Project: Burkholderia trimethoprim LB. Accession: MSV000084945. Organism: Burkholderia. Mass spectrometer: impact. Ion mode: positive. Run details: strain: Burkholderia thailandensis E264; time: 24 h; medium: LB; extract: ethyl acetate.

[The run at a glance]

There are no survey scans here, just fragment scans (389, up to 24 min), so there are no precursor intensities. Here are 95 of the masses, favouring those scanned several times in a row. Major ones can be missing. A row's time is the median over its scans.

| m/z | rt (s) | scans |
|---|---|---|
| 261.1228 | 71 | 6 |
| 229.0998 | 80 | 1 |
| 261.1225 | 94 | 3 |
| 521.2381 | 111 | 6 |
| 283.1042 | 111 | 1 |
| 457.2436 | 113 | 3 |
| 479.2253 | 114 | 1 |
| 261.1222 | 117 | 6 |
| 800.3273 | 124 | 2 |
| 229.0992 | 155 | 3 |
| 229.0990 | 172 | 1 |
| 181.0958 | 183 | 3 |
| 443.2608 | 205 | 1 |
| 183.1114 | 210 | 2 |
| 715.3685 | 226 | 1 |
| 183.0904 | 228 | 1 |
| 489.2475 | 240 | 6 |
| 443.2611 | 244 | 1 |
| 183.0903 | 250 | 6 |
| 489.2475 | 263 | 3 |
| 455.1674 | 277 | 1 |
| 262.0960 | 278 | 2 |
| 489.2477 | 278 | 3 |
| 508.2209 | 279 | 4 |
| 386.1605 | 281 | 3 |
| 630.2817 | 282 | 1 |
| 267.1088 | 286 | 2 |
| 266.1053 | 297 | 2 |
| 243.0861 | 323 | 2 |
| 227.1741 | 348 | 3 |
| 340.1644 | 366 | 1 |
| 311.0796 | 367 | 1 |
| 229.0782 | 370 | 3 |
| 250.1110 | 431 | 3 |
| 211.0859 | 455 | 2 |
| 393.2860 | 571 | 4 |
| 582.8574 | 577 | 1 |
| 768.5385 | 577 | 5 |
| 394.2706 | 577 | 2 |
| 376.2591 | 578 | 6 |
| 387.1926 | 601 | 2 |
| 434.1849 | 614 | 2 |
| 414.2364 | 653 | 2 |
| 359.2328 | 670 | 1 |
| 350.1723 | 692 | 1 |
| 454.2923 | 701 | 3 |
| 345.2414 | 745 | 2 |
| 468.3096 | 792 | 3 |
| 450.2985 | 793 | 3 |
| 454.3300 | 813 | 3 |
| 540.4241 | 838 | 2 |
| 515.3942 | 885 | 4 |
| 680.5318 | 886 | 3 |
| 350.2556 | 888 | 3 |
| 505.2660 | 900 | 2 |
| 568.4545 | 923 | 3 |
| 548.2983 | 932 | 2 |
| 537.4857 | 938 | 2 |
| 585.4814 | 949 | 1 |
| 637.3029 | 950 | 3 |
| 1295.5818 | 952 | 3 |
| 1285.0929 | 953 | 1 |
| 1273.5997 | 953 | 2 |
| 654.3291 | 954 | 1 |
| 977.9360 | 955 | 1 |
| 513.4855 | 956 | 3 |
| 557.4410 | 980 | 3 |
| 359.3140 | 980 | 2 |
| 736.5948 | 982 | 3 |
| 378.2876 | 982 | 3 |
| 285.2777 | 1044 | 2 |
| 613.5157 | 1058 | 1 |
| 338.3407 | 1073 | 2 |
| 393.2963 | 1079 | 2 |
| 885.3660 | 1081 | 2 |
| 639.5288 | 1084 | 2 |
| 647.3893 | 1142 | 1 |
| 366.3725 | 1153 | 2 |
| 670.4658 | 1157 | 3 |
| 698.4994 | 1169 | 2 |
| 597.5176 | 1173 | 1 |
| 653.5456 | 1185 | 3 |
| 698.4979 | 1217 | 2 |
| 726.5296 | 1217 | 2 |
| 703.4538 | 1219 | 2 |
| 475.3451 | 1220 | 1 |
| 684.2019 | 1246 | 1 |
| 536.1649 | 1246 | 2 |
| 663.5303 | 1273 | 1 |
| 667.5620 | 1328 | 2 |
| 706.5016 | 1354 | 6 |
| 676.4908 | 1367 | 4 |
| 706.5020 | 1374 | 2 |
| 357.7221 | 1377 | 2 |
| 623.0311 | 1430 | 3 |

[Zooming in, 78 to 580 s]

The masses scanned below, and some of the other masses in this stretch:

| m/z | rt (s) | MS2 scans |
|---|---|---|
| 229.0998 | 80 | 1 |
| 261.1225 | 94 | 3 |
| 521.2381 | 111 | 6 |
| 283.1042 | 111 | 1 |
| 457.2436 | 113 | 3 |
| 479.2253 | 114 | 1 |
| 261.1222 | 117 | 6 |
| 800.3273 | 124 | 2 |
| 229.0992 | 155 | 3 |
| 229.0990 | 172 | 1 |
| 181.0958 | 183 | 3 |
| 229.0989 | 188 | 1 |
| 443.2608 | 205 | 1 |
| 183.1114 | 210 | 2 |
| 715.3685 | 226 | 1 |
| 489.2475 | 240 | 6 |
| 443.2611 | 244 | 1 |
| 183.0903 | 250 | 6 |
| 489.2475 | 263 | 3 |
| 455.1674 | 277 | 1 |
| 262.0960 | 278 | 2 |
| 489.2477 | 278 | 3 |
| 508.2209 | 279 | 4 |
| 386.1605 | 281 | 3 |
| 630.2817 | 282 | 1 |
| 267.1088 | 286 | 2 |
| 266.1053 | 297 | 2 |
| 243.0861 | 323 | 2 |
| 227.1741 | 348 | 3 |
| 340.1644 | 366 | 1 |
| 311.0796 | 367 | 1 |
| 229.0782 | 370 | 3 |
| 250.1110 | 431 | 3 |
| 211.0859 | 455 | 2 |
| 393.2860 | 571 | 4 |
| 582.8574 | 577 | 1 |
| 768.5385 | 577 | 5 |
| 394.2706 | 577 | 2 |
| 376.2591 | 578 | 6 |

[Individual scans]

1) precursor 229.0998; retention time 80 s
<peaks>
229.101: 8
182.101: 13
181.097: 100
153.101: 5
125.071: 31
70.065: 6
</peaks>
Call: [M+H]+ of C10H16N2O2S; a weak lead is cyclo(methionylpropyl), CSCCC1NC(=O)C2CCCN2C1=O or something close to it.
Annotated peaks: 70.065 = C4H8N+ (loss of C6H9NO2S); 125.071 = C6H9N2O+ (loss of C4H8OS); 153.101 = C8H13N2O+ (loss of C2H4OS); 181.097 = C9H13N2O2+ (loss of CH4S); 229.101 = precursor

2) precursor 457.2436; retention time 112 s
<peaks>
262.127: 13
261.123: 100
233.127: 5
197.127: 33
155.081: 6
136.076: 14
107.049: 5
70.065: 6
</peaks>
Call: [M+H]+ of C24H32N4O5; a weak lead is Mabetailiamide, CC(C)C1NC(=O)C2CCCN2C(=O)C(Cc2ccc(O)cc2)NC(=O)C2CCCN2C1=O or something close to it. Class: Carboxylic acids and derivatives.
Annotated peaks: 70.065 = C4H8N+; 107.049 = C7H7O+; 136.076 = C8H10NO+; 155.081 = C7H11N2O2+; 197.127 = C10H17N2O2+; 233.127 = C13H17N2O2+; 261.123 = C14H17N2O3+ (loss of C10H16N2O2)

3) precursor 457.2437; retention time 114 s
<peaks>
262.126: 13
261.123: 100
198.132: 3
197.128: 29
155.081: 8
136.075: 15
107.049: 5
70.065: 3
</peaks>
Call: [M+H]+ of C24H32N4O5; a weak lead is Mabetailiamide, CC(C)C1NC(=O)C2CCCN2C(=O)C(Cc2ccc(O)cc2)NC(=O)C2CCCN2C1=O or something close to it. Class: Carboxylic acids and derivatives.
Annotated peaks: 107.049 = C7H7O+; 136.075 = C8H10NO+; 155.081 = C7H11N2O2+; 197.128 = C10H17N2O2+; 261.123 = C14H17N2O3+ (loss of C10H16N2O2)

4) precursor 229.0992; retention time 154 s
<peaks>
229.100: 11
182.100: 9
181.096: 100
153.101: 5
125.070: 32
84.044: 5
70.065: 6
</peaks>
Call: [M+H]+ of C10H16N2O2S; a weak lead is cyclo(methionylpropyl), CSCCC1NC(=O)C2CCCN2C1=O or something close to it.
Annotated peaks: 70.065 = C4H8N+ (loss of C6H9NO2S); 84.044 = C4H6NO+ (loss of C6H11NOS); 125.070 = C6H9N2O+ (loss of C4H8OS); 153.101 = C8H13N2O+ (loss of C2H4OS); 181.096 = C9H13N2O2+ (loss of CH4S); 229.100 = precursor

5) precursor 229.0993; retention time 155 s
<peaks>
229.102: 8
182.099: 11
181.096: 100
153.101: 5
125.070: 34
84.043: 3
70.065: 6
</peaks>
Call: [M+H]+ of C10H16N2O2S; a weak lead is cyclo(methionylpropyl), CSCCC1NC(=O)C2CCCN2C1=O or something close to it.
Annotated peaks: 70.065 = C4H8N+ (loss of C6H9NO2S); 125.070 = C6H9N2O+ (loss of C4H8OS); 153.101 = C8H13N2O+ (loss of C2H4OS); 181.096 = C9H13N2O2+ (loss of CH4S); 229.102 = precursor

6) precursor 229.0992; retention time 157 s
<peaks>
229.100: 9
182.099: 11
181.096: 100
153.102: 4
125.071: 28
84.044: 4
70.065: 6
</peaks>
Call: [M+H]+ of C10H16N2O2S; a weak lead is cyclo(methionylpropyl), CSCCC1NC(=O)C2CCCN2C1=O or something close to it.
Annotated peaks: 70.065 = C4H8N+ (loss of C6H9NO2S); 125.071 = C6H9N2O+ (loss of C4H8OS); 181.096 = C9H13N2O2+ (loss of CH4S); 229.100 = precursor

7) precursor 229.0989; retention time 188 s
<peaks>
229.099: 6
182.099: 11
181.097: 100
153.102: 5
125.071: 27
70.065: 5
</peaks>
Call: [M+H]+ of C10H16N2O2S; a weak lead is cyclo(methionylpropyl), CSCCC1NC(=O)C2CCCN2C1=O or something close to it.
Annotated peaks: 70.065 = C4H8N+ (loss of C6H9NO2S); 125.071 = C6H9N2O+ (loss of C4H8OS); 153.102 = C8H13N2O+ (loss of C2H4OS); 181.097 = C9H13N2O2+ (loss of CH4S); 229.099 = precursor

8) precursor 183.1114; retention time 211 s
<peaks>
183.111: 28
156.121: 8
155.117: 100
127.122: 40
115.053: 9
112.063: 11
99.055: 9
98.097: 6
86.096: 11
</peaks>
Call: C9H15N2O2+; most likely C9H14N2O2 as [M+H]+. No structure assigned.
Annotated peaks: 86.096 = C5H12N+ (loss of C4H3NO2); 98.097 = C6H12N+ (loss of C3H3NO2); 99.055 = C4H7N2O+ (loss of C5H8O); 127.122 = C7H15N2+ (loss of C2O2); 155.117 = C8H15N2O+ (loss of CO); 183.111 = precursor
Ranked candidates for C9H14N2O2 [M+H]+: 0.25 Cyclo(dehydroala-Leu), C=C1NC(=O)C(CC(C)C)NC1=O; 0.04 Brevibactin B, CC=C1NC(=O)C(C(C)C)NC1=O; 0.71 something else

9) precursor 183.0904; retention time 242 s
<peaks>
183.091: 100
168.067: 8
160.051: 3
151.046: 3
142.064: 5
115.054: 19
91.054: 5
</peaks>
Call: Likely Harman, Cc1nccc2c1[nH]c1ccccc12 (C12H10N2, [M+H]+). Class: Harmala alkaloids.
Annotated peaks: 91.054 = C7H7+ (loss of C5H4N2); 115.054 = C9H7+ (loss of C3H4N2); 142.064 = C10H8N+ (loss of C2H3N); 183.091 = precursor
Ranked candidates for C12H10N2 [M+H]+: 0.88 Harman, Cc1nccc2c1[nH]c1ccccc12; 0.12 something else

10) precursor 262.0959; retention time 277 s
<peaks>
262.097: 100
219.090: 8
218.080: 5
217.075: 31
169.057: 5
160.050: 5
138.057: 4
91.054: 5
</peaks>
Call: Tentatively 10H-indolo[3,2-b]quinoline-11-carboxamide, NC(=O)c1c2ccccc2nc2c1[nH]c1ccccc12 (C16H11N3O, [M+H]+).
Annotated peaks: 91.054 = C7H7+ (loss of C9H5N3O); 160.050 = C8H6N3O+ (loss of C8H6); 217.075 = C15H9N2+ (loss of CH3NO); 219.090 = C15H11N2+ (loss of HNCO); 262.097 = precursor
Ranked candidates for C16H11N3O [M+H]+: 0.61 10H-indolo[3,2-b]quinoline-11-carboxamide, NC(=O)c1c2ccccc2nc2c1[nH]c1ccccc12; 0.39 something else

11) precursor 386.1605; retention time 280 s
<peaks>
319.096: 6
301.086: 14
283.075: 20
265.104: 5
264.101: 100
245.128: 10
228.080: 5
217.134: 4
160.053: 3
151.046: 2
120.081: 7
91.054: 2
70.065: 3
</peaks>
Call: Candidate ion formulas, none certain: C18H28NO6S+, score 0.17.

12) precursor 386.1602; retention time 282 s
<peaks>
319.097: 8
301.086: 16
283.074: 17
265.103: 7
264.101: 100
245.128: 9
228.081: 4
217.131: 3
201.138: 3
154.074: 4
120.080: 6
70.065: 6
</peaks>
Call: Fragments with one fitting formula: 70.065 C4H8N+.

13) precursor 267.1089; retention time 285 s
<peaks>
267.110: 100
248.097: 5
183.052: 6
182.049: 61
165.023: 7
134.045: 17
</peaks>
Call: Tentatively CSc1nc(NCC=C(C)CO)c2[nH]cnc2n1 (C11H15N5OS, [M+H]+). The selected precursor is its M+1 isotope peak.

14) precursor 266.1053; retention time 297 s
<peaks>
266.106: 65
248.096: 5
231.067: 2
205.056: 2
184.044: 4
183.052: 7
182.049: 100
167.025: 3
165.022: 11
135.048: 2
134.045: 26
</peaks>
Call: Likely CSc1nc(NCC=C(C)CO)c2[nH]cnc2n1 (C11H15N5OS, [M+H]+). Class: Imidazopyrimidines.
Annotated peaks: 134.045 = C5H4N5+ (loss of C6H12OS); 165.022 = C6H5N4S+ (*c1nc(SC)nc2nc[nH]c12); 182.049 = C6H8N5S+ (*Nc1nc(SC)nc2nc[nH]c12); 248.096 = C11H14N5S+ (loss of H2O); 266.106 = precursor
Ranked candidates for C11H15N5OS [M+H]+: 0.73 CSc1nc(NCC=C(C)CO)c2[nH]cnc2n1; 0.27 something else

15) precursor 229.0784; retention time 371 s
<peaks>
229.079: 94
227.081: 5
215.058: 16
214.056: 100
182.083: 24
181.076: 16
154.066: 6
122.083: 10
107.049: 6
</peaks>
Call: C13H13N2S+; most likely C13H12N2S as [M+H]+. No structure assigned. This scan alone may not settle the call.
Annotated peaks: 154.066 = C11H8N+ (loss of C2H5NS); 181.076 = C12H9N2+ (loss of CH4S); 229.079 = precursor
Ranked candidates for C13H12N2S [M+H]+: 0.37 1-methyl-4-methylthio-beta-carboline, CSc1cnc(C)c2[nH]c3ccccc3c12; 0.03 CSc1ccc2c(c1)[nH]c1c(C)nccc12 (in silico); 0.60 something else

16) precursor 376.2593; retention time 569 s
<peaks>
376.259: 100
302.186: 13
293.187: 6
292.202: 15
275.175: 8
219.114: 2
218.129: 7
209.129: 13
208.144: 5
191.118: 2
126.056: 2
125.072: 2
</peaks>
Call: Likely CC(C)(C)C(=O)Nc1cc(NC(=O)C(C)(C)C)cc(NC(=O)C(C)(C)C)c1 (C21H33N3O3, [M+H]+). Class: Benzene and substituted derivatives.
Annotated peaks: 125.072 = C6H9N2O+; 126.056 = C6H8NO2+; 191.118 = C11H15N2O+ (loss of C10H19NO2); 208.144 = C11H18N3O+ (loss of C10H16O2); 209.129 = C11H17N2O2+ (loss of C10H17NO); 218.129 = C12H16N3O+ (loss of C9H18O2); 219.114 = C12H15N2O2+ (loss of C9H19NO); 275.175 = C16H23N2O2+ (*c1cc(NC(=O)C(C)(C)C)cc(NC(=O)C(C)(C)C)c1); 302.186 = C17H24N3O2+ (loss of C4H10O); 376.259 = precursor
Ranked candidates for C21H33N3O3 [M+H]+: 0.71 CC(C)(C)C(=O)Nc1cc(NC(=O)C(C)(C)C)cc(NC(=O)C(C)(C)C)c1; 0.29 something else

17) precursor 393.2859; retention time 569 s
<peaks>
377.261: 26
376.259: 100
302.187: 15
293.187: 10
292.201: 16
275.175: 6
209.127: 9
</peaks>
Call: Tentatively CC(C)(C)C(=O)Nc1cc(NC(=O)C(C)(C)C)cc(NC(=O)C(C)(C)C)c1 (C21H33N3O3, [M+NH4]+). Class: Benzene and substituted derivatives.
Annotated peaks: 209.127 = C11H17N2O2+ (loss of C10H20N2O); 275.175 = C16H23N2O2+ (loss of C5H14N2O); 292.201 = C16H26N3O2+ (loss of C5H11NO); 293.187 = C16H25N2O3+ (loss of C5H12N2); 376.259 = C21H34N3O3+ (loss of NH3)
Ranked candidates for C21H33N3O3 [M+NH4]+: 0.51 CC(C)(C)C(=O)Nc1cc(NC(=O)C(C)(C)C)cc(NC(=O)C(C)(C)C)c1; 0.05 N-[3,5-bis(2-methylbutanoylamino)phenyl]-2-methylbutanamide, CCC(C)C(=O)Nc1cc(NC(=O)C(C)CC)cc(NC(=O)C(C)CC)c1; 0.44 something else

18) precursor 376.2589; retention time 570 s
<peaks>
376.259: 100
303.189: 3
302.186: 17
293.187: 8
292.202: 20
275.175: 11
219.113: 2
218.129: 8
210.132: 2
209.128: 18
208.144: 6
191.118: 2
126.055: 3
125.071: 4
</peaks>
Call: Likely CC(C)(C)C(=O)Nc1cc(NC(=O)C(C)(C)C)cc(NC(=O)C(C)(C)C)c1 (C21H33N3O3, [M+H]+). Class: Benzene and substituted derivatives.
Annotated peaks: 125.071 = C6H9N2O+; 126.055 = C6H8NO2+; 191.118 = C11H15N2O+ (loss of C10H19NO2); 208.144 = C11H18N3O+ (loss of C10H16O2); 209.128 = C11H17N2O2+ (loss of C10H17NO); 218.129 = C12H16N3O+ (loss of C9H18O2); 219.113 = C12H15N2O2+ (loss of C9H19NO); 275.175 = C16H23N2O2+ (*c1cc(NC(=O)C(C)(C)C)cc(NC(=O)C(C)(C)C)c1); 302.186 = C17H24N3O2+ (loss of C4H10O); 376.259 = precursor
Ranked candidates for C21H33N3O3 [M+H]+: 0.71 CC(C)(C)C(=O)Nc1cc(NC(=O)C(C)(C)C)cc(NC(=O)C(C)(C)C)c1; 0.29 something else

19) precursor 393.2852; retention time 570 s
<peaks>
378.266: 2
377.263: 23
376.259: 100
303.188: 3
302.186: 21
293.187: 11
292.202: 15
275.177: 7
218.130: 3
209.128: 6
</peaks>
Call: Tentatively CC(C)(C)C(=O)Nc1cc(NC(=O)C(C)(C)C)cc(NC(=O)C(C)(C)C)c1 (C21H33N3O3, [M+NH4]+). Class: Benzene and substituted derivatives.
Annotated peaks: 209.128 = C11H17N2O2+ (loss of C10H20N2O); 275.177 = C16H23N2O2+ (loss of C5H14N2O); 292.202 = C16H26N3O2+ (loss of C5H11NO); 293.187 = C16H25N2O3+ (loss of C5H12N2); 376.259 = C21H34N3O3+ (loss of NH3)
Ranked candidates for C21H33N3O3 [M+NH4]+: 0.51 CC(C)(C)C(=O)Nc1cc(NC(=O)C(C)(C)C)cc(NC(=O)C(C)(C)C)c1; 0.05 N-[3,5-bis(2-methylbutanoylamino)phenyl]-2-methylbutanamide, CCC(C)C(=O)Nc1cc(NC(=O)C(C)CC)cc(NC(=O)C(C)CC)c1; 0.44 something else

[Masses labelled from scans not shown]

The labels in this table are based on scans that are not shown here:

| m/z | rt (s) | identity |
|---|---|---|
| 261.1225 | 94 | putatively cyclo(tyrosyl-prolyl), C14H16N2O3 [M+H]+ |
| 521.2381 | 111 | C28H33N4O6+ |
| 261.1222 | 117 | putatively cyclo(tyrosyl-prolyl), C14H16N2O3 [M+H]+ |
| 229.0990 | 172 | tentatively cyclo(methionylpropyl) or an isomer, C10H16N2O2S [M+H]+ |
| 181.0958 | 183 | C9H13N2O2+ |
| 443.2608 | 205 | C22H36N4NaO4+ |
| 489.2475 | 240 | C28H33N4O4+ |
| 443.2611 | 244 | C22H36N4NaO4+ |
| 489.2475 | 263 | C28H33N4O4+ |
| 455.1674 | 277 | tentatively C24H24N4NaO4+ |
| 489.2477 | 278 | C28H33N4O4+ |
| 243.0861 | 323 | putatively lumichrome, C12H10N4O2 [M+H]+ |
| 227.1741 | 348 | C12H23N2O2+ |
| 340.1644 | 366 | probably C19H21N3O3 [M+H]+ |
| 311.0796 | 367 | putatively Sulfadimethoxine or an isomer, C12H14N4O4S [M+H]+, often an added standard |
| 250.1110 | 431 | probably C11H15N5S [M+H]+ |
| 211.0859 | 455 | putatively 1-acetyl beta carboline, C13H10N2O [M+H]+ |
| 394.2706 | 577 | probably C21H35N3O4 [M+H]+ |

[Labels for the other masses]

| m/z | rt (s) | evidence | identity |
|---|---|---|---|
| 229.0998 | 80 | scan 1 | tentatively cyclo(methionylpropyl) or an isomer, C10H16N2O2S [M+H]+ |
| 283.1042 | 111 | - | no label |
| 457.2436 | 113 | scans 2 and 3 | tentatively Mabetailiamide or an isomer, C24H32N4O5 [M+H]+ |
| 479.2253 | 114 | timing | probably [M+Na]+ of the molecule that gives 457.2436 (tentatively Mabetailiamide or an isomer) |
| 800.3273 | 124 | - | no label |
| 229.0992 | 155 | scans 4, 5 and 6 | tentatively cyclo(methionylpropyl) or an isomer, C10H16N2O2S [M+H]+ |
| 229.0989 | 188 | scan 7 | tentatively cyclo(methionylpropyl) or an isomer, C10H16N2O2S [M+H]+ |
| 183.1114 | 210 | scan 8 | probably C9H14N2O2 [M+H]+ |
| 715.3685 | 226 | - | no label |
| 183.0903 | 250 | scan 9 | likely Harman, C12H10N2 [M+H]+ |
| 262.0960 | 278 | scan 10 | tentatively 10H-indolo[3,2-b]quinoline-11-carboxamide, C16H11N3O [M+H]+ |
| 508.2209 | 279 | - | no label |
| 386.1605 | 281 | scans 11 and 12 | no label |
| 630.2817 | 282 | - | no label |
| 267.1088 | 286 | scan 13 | perhaps an isotope peak of C11H16N5OS+ |
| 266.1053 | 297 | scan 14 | likely CSc1nc(NCC=C(C)CO)c2[nH]cnc2n1, C11H15N5OS [M+H]+ |
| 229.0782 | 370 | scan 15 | probably C13H12N2S [M+H]+ |
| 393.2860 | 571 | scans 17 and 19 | tentatively CC(C)(C)C(=O)Nc1cc(NC(=O)C(C)(C)C)cc(NC(=O)C(C)(C)C)c1, C21H33N3O3 [M+NH4]+, usually a lab contaminant |
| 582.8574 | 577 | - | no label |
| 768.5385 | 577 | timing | probably [2M+NH4]+ of the molecule that gives 376.2591 (C21H33N3O3), usually a lab contaminant |
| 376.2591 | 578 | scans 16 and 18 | likely CC(C)(C)C(=O)Nc1cc(NC(=O)C(C)(C)C)cc(NC(=O)C(C)(C)C)c1, C21H33N3O3 [M+H]+, usually a lab contaminant |

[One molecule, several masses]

- At 113 s, 2 masses probably come from one molecule, tentatively Mabetailiamide or an isomer (C24H32N4O5): 457.2436 [M+H]+ and 479.2253 [M+Na]+.
- At 578 s, 2 masses probably come from one molecule, likely CC(C)(C)C(=O)Nc1cc(NC(=O)C(C)(C)C)cc(NC(=O)C(C)(C)C)c1 (C21H33N3O3), usually a lab contaminant: 376.2591 [M+H]+ and 768.5385 [2M+NH4]+.